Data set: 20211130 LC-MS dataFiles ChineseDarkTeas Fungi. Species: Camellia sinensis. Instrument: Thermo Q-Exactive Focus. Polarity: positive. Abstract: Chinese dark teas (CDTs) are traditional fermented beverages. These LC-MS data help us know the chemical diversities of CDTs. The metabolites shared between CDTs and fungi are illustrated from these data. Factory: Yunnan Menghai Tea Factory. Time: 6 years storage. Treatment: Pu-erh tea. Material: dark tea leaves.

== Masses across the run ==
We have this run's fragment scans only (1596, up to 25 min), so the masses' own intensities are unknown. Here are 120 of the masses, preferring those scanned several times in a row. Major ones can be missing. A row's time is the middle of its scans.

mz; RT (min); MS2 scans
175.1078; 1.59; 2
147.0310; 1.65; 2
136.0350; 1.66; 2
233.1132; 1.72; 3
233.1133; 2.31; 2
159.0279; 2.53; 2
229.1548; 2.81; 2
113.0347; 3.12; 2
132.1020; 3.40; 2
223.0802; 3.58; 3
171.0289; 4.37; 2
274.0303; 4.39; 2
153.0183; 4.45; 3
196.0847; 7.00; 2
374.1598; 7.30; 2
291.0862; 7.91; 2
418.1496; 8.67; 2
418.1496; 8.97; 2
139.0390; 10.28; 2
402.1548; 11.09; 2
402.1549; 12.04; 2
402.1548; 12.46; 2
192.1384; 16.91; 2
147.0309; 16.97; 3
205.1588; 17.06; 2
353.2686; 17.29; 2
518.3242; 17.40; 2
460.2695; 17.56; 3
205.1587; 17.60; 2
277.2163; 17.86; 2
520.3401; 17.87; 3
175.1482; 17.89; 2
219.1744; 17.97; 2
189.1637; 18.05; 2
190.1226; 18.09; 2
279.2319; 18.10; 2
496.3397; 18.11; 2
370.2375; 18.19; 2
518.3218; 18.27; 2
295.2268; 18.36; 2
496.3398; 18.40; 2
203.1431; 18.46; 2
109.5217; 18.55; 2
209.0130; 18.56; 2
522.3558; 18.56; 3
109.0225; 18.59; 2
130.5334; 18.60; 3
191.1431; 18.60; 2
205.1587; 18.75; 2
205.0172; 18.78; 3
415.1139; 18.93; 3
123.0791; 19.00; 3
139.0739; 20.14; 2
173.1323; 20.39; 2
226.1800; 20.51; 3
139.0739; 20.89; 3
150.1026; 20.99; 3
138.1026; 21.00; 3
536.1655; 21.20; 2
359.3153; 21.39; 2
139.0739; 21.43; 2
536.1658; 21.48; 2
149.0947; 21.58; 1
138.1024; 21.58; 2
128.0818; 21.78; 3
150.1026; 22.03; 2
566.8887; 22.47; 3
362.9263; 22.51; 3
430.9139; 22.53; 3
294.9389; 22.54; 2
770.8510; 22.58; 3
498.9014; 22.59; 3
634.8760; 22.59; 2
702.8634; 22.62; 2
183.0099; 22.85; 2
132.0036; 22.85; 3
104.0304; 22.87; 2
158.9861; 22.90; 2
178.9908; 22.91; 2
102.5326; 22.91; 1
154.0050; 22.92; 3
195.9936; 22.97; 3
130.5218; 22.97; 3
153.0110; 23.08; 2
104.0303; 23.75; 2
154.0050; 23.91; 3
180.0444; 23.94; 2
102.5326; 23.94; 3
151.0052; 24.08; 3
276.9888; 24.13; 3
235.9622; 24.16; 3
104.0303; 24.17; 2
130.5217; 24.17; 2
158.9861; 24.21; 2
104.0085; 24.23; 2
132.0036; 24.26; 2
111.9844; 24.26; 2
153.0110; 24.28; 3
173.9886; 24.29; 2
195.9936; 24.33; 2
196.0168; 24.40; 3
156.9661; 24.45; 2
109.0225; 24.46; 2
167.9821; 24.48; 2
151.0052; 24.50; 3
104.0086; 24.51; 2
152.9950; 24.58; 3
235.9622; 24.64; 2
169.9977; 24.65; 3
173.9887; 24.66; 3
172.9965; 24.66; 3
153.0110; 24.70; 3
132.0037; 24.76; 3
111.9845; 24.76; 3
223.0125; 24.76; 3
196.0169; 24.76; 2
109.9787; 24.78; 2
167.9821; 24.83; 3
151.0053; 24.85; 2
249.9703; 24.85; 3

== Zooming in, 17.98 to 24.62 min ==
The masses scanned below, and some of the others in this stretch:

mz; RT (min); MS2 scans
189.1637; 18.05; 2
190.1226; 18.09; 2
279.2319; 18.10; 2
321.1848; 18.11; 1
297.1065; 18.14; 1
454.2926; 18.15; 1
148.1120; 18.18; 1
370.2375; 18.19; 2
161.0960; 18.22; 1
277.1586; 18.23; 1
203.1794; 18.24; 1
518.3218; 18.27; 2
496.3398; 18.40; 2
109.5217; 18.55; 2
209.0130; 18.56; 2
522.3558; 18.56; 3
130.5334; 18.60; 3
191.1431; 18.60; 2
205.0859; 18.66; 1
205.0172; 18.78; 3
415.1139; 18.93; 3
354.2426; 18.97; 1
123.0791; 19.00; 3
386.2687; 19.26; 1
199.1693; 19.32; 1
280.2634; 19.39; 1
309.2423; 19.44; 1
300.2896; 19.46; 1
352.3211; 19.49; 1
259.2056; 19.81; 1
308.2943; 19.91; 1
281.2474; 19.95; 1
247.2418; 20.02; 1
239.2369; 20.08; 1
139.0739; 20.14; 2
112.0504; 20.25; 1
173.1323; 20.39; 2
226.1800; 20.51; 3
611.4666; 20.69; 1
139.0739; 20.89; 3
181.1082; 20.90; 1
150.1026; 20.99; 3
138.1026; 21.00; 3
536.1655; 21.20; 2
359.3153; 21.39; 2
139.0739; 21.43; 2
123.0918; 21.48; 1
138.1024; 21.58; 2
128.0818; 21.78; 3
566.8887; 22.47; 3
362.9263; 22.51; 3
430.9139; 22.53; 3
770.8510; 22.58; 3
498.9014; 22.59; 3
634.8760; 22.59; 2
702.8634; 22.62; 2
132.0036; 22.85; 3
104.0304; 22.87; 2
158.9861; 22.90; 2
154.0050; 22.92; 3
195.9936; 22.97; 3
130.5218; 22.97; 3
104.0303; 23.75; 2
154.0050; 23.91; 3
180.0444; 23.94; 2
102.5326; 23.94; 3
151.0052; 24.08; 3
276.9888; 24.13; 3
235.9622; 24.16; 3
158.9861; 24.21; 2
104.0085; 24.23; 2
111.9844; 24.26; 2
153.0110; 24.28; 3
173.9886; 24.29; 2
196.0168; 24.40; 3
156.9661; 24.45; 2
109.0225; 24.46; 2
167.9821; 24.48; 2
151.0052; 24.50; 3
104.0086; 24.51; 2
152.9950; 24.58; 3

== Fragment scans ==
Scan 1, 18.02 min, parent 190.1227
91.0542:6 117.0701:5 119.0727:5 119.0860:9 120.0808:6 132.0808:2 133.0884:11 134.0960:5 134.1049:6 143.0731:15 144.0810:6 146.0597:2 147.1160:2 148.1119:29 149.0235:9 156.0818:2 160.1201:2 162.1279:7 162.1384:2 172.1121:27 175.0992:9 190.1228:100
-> Likely formula C12H15NO ([M+H]+, ion C12H16NO+). Confidence 0.75.
Peaks:
  190.1228 precursor
  175.0992 C11H13NO+•
  172.1121 C12H14N+ (H2O lost)
  162.1279 C11H16N+ (CO lost)
  156.0818 C11H10N+
  148.1119 C10H14N+ (C2H2O lost)
  146.0597 C9H8NO+ (C3H8 lost)
  144.0810 C10H10N+ (C2H6O lost)
  143.0731 C10H9N+•
  134.0960 C9H12N+ (C3H4O lost)
  132.0808 C9H10N+ (C3H6O lost)
  120.0808 C8H10N+ (C4H6O lost)
  119.0860 C9H11+ (C3H5NO lost)
  119.0727 C8H9N+•
  117.0701 C9H9+ (C3H7NO lost)
  91.0542 C7H7+ (C5H9NO lost)

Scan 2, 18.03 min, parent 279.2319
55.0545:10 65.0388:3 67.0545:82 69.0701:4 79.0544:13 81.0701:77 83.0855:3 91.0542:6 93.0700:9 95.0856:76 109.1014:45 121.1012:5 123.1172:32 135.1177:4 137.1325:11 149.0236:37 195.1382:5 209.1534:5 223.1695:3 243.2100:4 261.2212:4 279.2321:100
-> Ion formula C18H31O2+; adduct and structure open. Confidence 1.00. Likely class: Fatty Acyls.
Peaks:
  279.2321 precursor
  261.2212 C18H29O+ (H2O lost)
  223.1695 C14H23O2+ (C4H8 lost)
  209.1534 C13H21O2+ (C5H10 lost)
  195.1382 C12H19O2+ (C6H12 lost)
  137.1325 C10H17+
  135.1177 C10H15+
  123.1172 C9H15+
  121.1012 C9H13+
  109.1014 C8H13+
  95.0856 C7H11+
  93.0700 C7H9+
  91.0542 C7H7+
  81.0701 C6H9+
  79.0544 C6H7+
  69.0701 C5H9+
  67.0545 C5H7+
  65.0388 C5H5+
  55.0545 C4H7+

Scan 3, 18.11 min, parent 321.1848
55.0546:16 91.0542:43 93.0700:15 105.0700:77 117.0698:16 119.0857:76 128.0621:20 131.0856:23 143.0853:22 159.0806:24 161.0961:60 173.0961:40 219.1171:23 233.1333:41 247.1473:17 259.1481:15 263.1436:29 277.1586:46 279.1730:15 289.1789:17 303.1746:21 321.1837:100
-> Ion formula C22H25O2+; adduct and structure open. Confidence 0.98.
Peaks:
  321.1837 precursor
  303.1746 C22H23O+ (H2O lost)
  277.1586 C20H21O+ (C2H4O lost)
  263.1436 C19H19O+ (C3H6O lost)
  259.1481 C20H19+ (C2H6O2 lost)
  233.1333 C18H17+ (C4H8O2 lost)
  219.1171 C17H15+
  173.0961 C12H13O+
  161.0961 C11H13O+
  159.0806 C11H11O+
  143.0853 C11H11+
  131.0856 C10H11+
  128.0621 C10H8+•
  119.0857 C9H11+
  117.0698 C9H9+
  105.0700 C8H9+
  93.0700 C7H9+
  91.0542 C7H7+
  55.0546 C4H7+

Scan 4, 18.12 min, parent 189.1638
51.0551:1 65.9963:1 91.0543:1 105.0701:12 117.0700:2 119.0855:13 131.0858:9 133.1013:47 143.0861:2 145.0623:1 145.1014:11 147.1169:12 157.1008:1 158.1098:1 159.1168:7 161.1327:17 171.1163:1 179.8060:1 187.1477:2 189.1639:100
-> Ion formula C14H21+; adduct and structure open. Confidence 1.00.
Peaks:
  189.1639 precursor
  161.1327 C12H17+ (C2H4 lost)
  159.1168 C12H15+ (C2H6 lost)
  147.1169 C11H15+ (C3H6 lost)
  145.1014 C11H13+ (C3H8 lost)
  133.1013 C10H13+ (C4H8 lost)
  131.0858 C10H11+ (C4H10 lost)
  119.0855 C9H11+ (C5H10 lost)
  117.0700 C9H9+ (C5H12 lost)
  105.0701 C8H9+ (C6H12 lost)
Possible structures for C14H22O [M+H-H2O]+ (probability):
  2,6-Di-tert-butylphenol, CC(C)(C)c1cccc(C(C)(C)C)c1O: 0.37
  not listed: 0.63

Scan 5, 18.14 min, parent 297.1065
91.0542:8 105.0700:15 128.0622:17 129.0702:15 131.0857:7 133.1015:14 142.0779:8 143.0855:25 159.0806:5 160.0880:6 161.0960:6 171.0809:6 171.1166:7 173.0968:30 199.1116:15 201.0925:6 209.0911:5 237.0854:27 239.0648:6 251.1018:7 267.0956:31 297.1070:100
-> Best ion formula, uncertain: C16H20ClO3+. The selected precursor is its M+2 isotope peak. Confidence 0.55.

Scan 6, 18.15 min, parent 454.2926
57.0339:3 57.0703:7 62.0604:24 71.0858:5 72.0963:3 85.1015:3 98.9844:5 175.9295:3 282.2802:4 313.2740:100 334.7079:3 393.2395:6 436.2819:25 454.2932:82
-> [M+H]+ of LPE 16:0, C21H44NO7P (rule-based lipid annotation). The spectrum gives chain length, not branching or attachment site.
Peaks:
  454.2932 precursor
  436.2819 C21H43NO6P+ (H2O lost)
  393.2395 C19H38O6P+ (C2H7NO lost)
  313.2740 C19H37O3+
  282.2802 C18H36NO+
  98.9844 H4O4P+
  71.0858 C5H11+
  62.0604 C2H8NO+
  57.0703 C4H9+

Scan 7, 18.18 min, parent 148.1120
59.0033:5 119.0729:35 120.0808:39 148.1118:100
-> Likely formula C10H13N ([M+H]+, ion C10H14N+). Confidence 0.94.
Peaks:
  148.1118 precursor
  120.0808 C8H10N+ (C2H4 lost)
  119.0729 C8H9N+•
Possible structures for C10H13N [M+H]+ (probability):
  N-(2-ethyl-3-methylphenyl)methanimine, C=Nc1cccc(C)c1CC: 0.12
  1-(4-ethylphenyl)aziridine, CCc1ccc(N2CC2)cc1: 0.12
  5-ethyl-2,3-dihydro-1H-indole, CCc1ccc2c(c1)CCN2: 0.05
  not listed: 0.71

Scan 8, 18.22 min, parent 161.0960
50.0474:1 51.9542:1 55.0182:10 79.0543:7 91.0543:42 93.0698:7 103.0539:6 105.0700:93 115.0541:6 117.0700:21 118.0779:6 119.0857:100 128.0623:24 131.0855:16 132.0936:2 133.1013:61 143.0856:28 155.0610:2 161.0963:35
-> Ion formula C11H13O+; adduct and structure open. Confidence 1.00.
Peaks:
  161.0963 precursor
  143.0856 C11H11+ (H2O lost)
  133.1013 C10H13+ (CO lost)
  131.0855 C10H11+ (CH2O lost)
  128.0623 C10H8+•
  119.0857 C9H11+ (C2H2O lost)
  117.0700 C9H9+ (C2H4O lost)
  115.0541 C9H7+ (C2H6O lost)
  105.0700 C8H9+ (C3H4O lost)
  103.0539 C8H7+ (C3H6O lost)
  93.0698 C7H9+ (C4H4O lost)
  91.0543 C7H7+ (C4H6O lost)
  79.0543 C6H7+ (C5H6O lost)
  55.0182 C3H3O+

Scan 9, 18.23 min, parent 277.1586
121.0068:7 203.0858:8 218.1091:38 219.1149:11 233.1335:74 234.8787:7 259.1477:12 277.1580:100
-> Ion formula C20H21O+; adduct and structure open. Confidence 1.00.
Peaks:
  277.1580 precursor
  259.1477 C20H19+ (H2O lost)
  233.1335 C18H17+ (C2H4O lost)
  218.1091 C17H14+•
  203.0858 C16H11+ (C4H10O lost)

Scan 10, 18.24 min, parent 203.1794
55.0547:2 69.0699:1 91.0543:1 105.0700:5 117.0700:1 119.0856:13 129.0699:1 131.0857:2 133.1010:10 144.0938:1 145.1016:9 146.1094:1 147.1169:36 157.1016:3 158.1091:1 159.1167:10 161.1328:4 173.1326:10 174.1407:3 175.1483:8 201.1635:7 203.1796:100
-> Ion formula C15H23+; adduct and structure open. Confidence 1.00.
Peaks:
  203.1796 precursor
  175.1483 C13H19+ (C2H4 lost)
  173.1326 C13H17+ (C2H6 lost)
  161.1328 C12H17+ (C3H6 lost)
  159.1167 C12H15+ (C3H8 lost)
  147.1169 C11H15+ (C4H8 lost)
  145.1016 C11H13+ (C4H10 lost)
  133.1010 C10H13+ (C5H10 lost)
  131.0857 C10H11+ (C5H12 lost)
  119.0856 C9H11+ (C6H12 lost)
  105.0700 C8H9+ (C7H14 lost)
  55.0547 C4H7+

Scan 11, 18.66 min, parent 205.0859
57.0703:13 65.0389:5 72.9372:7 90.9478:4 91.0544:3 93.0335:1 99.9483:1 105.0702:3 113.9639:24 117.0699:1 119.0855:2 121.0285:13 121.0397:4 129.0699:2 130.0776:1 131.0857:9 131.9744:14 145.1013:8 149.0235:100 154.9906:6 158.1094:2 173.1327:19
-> Ion formula C12H13O3+; adduct and structure open. Confidence 0.99. Likely class: Benzene and substituted derivatives.
Peaks:
  149.0235 C8H5O3+ (C4H8 lost)
  131.0857 C10H11+ (C2H2O3 lost)
  121.0285 C7H5O2+ (C5H8O lost)
  65.0389 C5H5+
  57.0703 C4H9+

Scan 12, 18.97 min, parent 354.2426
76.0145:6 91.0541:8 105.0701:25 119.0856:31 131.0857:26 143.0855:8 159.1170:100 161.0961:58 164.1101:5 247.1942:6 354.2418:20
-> Likely formula C23H28O2 ([M+NH4]+, ion C23H32NO2+). Confidence 0.72.
Peaks:
  354.2418 precursor
  161.0961 C11H13O+
  159.1170 C12H15+
  143.0855 C11H11+
  131.0857 C10H11+
  119.0856 C9H11+
  105.0701 C8H9+
  91.0541 C7H7+

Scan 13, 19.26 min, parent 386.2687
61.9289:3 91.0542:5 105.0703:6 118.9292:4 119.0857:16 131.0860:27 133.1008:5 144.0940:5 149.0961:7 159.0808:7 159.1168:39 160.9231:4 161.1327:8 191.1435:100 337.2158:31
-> Likely formula C24H32O3 ([M+NH4]+, ion C24H36NO3+). Confidence 0.95.
Peaks:
  337.2158 C23H29O2+
  191.1435 C13H19O+
  161.1327 C12H17+
  159.1168 C12H15+
  159.0808 C11H11O+
  149.0961 C10H13O+
  133.1008 C10H13+
  131.0860 C10H11+
  119.0857 C9H11+
  105.0703 C8H9+
  91.0542 C7H7+

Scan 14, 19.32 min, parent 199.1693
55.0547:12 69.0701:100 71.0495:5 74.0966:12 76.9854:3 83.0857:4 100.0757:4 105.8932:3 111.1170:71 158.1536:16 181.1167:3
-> Ion formula C12H23O2+; adduct and structure open. Confidence 1.00.
Peaks:
  111.1170 C8H15+ (C4H8O2 lost)
  71.0495 C4H7O+
  69.0701 C5H9+
  55.0547 C4H7+
Possible structures for C12H24O3 [M+H-H2O]+ (probability):
  CC(C)C(=O)OCC(C)(C)C(O)C(C)C: 0.16
  not listed: 0.84

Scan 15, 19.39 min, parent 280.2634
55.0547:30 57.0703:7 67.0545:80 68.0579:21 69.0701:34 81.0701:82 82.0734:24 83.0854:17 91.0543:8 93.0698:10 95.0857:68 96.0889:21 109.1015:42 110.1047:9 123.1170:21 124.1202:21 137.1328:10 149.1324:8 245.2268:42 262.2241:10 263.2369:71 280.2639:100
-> Ion formula C18H34NO+; adduct and structure open. Confidence 1.00. Likely class: Fatty Acyls.
Peaks:
  280.2639 precursor
  263.2369 C18H31O+ (NH3 lost)
  245.2268 C18H29+ (H2O + NH3 lost)
  149.1324 C11H17+
  137.1328 C10H17+
  123.1170 C9H15+
  109.1015 C8H13+
  95.0857 C7H11+
  93.0698 C7H9+
  91.0543 C7H7+
  83.0854 C6H11+
  81.0701 C6H9+
  69.0701 C5H9+
  67.0545 C5H7+
  57.0703 C4H9+
  55.0547 C4H7+

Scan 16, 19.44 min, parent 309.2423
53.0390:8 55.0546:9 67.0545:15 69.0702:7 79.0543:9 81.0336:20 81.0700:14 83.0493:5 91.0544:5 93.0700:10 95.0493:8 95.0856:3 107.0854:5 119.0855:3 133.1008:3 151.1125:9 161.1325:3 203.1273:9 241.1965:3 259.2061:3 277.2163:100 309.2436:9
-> Tentatively the lipid FA 18:3;O methyl ester (C19H32O3, [M+H]+). Confidence 0.61.
Peaks:
  309.2436 precursor
  277.2163 C18H29O2+ (CH4O lost)
  151.1125 C10H15O+
  107.0854 C8H11+
  95.0493 C6H7O+
  93.0700 C7H9+
  91.0544 C7H7+
  83.0493 C5H7O+
  81.0700 C6H9+
  81.0336 C5H5O+
  79.0543 C6H7+
  69.0702 C5H9+
  67.0545 C5H7+
  55.0546 C4H7+
  53.0390 C4H5+

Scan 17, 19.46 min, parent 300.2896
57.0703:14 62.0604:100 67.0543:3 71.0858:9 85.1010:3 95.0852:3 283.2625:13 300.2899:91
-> Palmitoylethanolamide, C18H37NO2, [M+H]+, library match (level 2). SMILES CCCCCCCCCCCCCCCC(=O)NCCO Chain isomers are possible. Compound class: Carboximidic acids and derivatives.
Peaks:
  300.2899 precursor
  95.0852 C7H11+
  85.1010 C6H13+
  71.0858 C5H11+
  67.0543 C5H7+
  62.0604 C2H8NO+
  57.0703 C4H9+

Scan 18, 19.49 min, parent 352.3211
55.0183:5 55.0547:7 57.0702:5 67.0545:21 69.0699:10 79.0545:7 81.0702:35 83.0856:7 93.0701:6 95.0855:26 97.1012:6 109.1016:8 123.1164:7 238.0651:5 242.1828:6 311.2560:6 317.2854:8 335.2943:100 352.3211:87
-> Ion formula C22H42NO2+; adduct and structure open. Confidence 0.99.
Peaks:
  352.3211 precursor
  335.2943 C22H39O2+ (NH3 lost)
  317.2854 C22H37O+ (H2O + NH3 lost)
  123.1164 C9H15+
  109.1016 C8H13+
  97.1012 C7H13+
  95.0855 C7H11+
  93.0701 C7H9+
  83.0856 C6H11+
  81.0702 C6H9+
  79.0545 C6H7+
  69.0699 C5H9+
  67.0545 C5H7+
  57.0702 C4H9+
  55.0547 C4H7+
  55.0183 C3H3O+

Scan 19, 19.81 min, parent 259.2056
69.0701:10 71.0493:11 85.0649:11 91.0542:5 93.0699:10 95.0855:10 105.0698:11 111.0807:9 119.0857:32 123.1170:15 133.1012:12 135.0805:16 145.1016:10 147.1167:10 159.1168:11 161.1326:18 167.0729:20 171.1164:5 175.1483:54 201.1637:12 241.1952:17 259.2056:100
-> Ion formula C18H27O+; adduct and structure open. Confidence 1.00. Likely class: Prenol lipids.
Peaks:
  259.2056 precursor
  241.1952 C18H25+ (H2O lost)
  201.1637 C15H21+ (C3H6O lost)
  175.1483 C13H19+ (C5H8O lost)
  171.1164 C13H15+ (C5H12O lost)
  161.1326 C12H17+ (C6H10O lost)
  159.1168 C12H15+
  147.1167 C11H15+
  145.1016 C11H13+
  135.0805 C9H11O+
  133.1012 C10H13+
  123.1170 C9H15+
  119.0857 C9H11+
  111.0807 C7H11O+
  105.0698 C8H9+
  95.0855 C7H11+
  93.0699 C7H9+
  91.0542 C7H7+
  85.0649 C5H9O+
  71.0493 C4H7O+
  69.0701 C5H9+

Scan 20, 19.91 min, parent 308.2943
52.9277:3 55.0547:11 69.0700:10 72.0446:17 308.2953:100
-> Ion formula C20H38NO+; adduct and structure open. Confidence 0.99.
Peaks:
  308.2953 precursor
  72.0446 C3H6NO+
  69.0700 C5H9+
  55.0547 C4H7+

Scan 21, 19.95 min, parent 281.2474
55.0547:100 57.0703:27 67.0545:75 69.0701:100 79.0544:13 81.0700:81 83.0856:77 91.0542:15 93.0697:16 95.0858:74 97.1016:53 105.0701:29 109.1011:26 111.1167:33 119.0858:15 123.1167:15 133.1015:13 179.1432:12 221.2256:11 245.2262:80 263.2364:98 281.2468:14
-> FA 18:2, C18H32O2, [M+H]+ (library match).
Peaks:
  281.2468 precursor
  263.2364 C18H31O+ (H2O lost)
  245.2262 C18H29+ (2 H2O lost)
  179.1432 C12H19O+
  133.1015 C10H13+
  123.1167 C9H15+
  119.0858 C9H11+
  111.1167 C8H15+
  109.1011 C8H13+
  105.0701 C8H9+
  97.1016 C7H13+
  95.0858 C7H11+
  93.0697 C7H9+
  91.0542 C7H7+
  83.0856 C6H11+
  81.0700 C6H9+
  79.0544 C6H7+
  69.0701 C5H9+
  67.0545 C5H7+
  57.0703 C4H9+
  55.0547 C4H7+

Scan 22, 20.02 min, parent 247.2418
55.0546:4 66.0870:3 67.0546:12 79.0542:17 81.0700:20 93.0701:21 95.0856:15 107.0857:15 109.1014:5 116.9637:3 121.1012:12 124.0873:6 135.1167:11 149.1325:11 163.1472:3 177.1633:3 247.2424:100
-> Ion formula C18H31+; adduct and structure open. Confidence 0.99.
Peaks:
  247.2424 precursor
  177.1633 C13H21+ (C5H10 lost)
  149.1325 C11H17+ (C7H14 lost)
  135.1167 C10H15+
  121.1012 C9H13+
  109.1014 C8H13+
  107.0857 C8H11+
  95.0856 C7H11+
  93.0701 C7H9+
  81.0700 C6H9+
  79.0542 C6H7+
  67.0546 C5H7+
  55.0546 C4H7+

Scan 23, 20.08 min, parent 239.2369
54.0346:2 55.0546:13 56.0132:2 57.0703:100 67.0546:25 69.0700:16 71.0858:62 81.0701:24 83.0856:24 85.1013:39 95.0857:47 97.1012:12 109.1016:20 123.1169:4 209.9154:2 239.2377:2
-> Ion formula C16H31O+; adduct and structure open. Confidence 1.00. Likely class: Fatty Acyls.
Peaks:
  239.2377 precursor
  123.1169 C9H15+
  109.1016 C8H13+
  97.1012 C7H13+
  95.0857 C7H11+
  85.1013 C6H13+
  83.0856 C6H11+
  81.0701 C6H9+
  71.0858 C5H11+
  69.0700 C5H9+
  67.0546 C5H7+
  57.0703 C4H9+
  55.0546 C4H7+

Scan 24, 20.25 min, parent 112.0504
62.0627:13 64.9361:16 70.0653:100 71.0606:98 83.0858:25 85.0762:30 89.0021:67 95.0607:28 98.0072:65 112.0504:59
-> Best ion formula, uncertain: C4H6N3O+.

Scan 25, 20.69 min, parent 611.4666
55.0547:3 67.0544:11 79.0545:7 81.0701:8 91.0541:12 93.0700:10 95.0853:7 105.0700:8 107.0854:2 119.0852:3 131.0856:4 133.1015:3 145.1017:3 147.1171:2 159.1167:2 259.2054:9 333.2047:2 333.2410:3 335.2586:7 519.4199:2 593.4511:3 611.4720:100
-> Candidate ion formulas, none certain: C39H63O5+, score 0.78. If C39H63O5+: fragments: 519.4199 C36H55O2+, 335.2586 C21H35O3+, 259.2054 C18H27O+, 159.1167 C12H15+, 147.1171 C11H15+, 145.1017 C11H13+, 133.1015 C10H13+, 131.0856 C10H11+, 119.0852 C9H11+, 107.0854 C8H11+, 105.0700 C8H9+, 95.0853 C7H11+, 93.0700 C7H9+, 91.0541 C7H7+, 81.0701 C6H9+, 79.0545 C6H7+, 67.0544 C5H7+, 55.0547 C4H7+. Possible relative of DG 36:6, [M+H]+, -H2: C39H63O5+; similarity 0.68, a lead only.

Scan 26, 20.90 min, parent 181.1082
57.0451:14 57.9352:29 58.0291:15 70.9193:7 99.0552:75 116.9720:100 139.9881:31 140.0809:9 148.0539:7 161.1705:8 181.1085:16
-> Best ion formula, uncertain: C8H13N4O+. This ion alone may not settle the call. Much of the strong signal is not assigned to this ion.

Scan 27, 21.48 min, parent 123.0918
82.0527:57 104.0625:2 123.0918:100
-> Likely formula C7H10N2 ([M+H]+, ion C7H11N2+). Confidence 0.89.

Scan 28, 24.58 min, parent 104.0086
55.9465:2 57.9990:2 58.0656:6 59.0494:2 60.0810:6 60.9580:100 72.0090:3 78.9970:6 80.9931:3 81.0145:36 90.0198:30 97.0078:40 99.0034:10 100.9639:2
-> No annotation.

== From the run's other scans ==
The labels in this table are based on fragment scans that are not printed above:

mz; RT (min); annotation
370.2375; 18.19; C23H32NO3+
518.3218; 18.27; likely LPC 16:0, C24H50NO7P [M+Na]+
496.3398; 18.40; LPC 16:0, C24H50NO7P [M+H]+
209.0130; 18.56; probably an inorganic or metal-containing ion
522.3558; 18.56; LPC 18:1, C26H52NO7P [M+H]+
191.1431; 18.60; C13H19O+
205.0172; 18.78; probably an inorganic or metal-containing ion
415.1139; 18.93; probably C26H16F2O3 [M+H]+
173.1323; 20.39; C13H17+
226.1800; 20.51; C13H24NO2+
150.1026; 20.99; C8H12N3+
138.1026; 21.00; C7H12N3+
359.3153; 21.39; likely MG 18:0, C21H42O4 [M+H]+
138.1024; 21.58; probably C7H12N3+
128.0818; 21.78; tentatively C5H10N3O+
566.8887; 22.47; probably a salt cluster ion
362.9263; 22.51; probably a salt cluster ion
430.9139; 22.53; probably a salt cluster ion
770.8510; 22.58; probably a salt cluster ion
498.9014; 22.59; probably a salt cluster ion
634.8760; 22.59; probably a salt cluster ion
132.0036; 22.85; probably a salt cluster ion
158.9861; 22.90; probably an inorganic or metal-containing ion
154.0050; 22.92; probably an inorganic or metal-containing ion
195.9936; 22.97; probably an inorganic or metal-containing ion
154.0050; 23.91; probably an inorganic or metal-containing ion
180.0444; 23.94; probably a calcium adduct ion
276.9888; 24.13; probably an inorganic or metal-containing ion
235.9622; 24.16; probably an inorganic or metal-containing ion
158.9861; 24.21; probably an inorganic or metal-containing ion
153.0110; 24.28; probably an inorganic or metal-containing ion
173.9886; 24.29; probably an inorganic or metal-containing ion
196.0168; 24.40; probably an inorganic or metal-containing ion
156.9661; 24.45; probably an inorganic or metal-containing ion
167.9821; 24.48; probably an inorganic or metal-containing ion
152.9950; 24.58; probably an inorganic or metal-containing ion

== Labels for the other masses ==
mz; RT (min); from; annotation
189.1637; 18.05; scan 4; C14H21+
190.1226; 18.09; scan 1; probably C12H15NO [M+H]+
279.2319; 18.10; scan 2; C18H31O2+
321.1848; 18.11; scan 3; C22H25O2+
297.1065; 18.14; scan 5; perhaps an isotope peak of C16H20ClO3+
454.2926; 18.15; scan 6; LPE 16:0, C21H44NO7P [M+H]+
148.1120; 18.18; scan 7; probably C10H13N [M+H]+
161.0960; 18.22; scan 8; C11H13O+
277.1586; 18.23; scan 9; C20H21O+
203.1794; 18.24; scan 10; C15H23+
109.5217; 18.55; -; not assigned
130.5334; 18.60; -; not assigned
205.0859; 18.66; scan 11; C12H13O3+
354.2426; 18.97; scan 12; probably C23H28O2 [M+NH4]+
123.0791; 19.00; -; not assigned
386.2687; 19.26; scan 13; probably C24H32O3 [M+NH4]+
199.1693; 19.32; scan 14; C12H23O2+
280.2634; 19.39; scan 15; C18H34NO+
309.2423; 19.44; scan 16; tentatively FA 18:3;O methyl ester, C19H32O3 [M+H]+
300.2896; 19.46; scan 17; putatively Palmitoylethanolamide or an isomer, C18H37NO2 [M+H]+
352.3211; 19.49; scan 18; C22H42NO2+
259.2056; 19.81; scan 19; C18H27O+
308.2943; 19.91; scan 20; C20H38NO+
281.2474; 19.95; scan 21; putatively FA 18:2, C18H32O2 [M+H]+
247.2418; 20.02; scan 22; C18H31+
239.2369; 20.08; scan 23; C16H31O+
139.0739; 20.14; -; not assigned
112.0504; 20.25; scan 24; tentatively C4H6N3O+
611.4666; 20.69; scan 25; not assigned
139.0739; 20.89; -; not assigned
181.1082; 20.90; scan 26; tentatively C8H13N4O+ (the spectrum may be mixed)
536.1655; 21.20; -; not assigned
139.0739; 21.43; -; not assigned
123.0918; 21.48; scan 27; probably C7H10N2 [M+H]+
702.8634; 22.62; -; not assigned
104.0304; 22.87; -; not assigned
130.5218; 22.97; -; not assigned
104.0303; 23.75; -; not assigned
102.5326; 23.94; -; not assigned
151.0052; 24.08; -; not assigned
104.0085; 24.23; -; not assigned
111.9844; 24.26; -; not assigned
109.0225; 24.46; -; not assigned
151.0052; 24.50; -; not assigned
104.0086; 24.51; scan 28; not assigned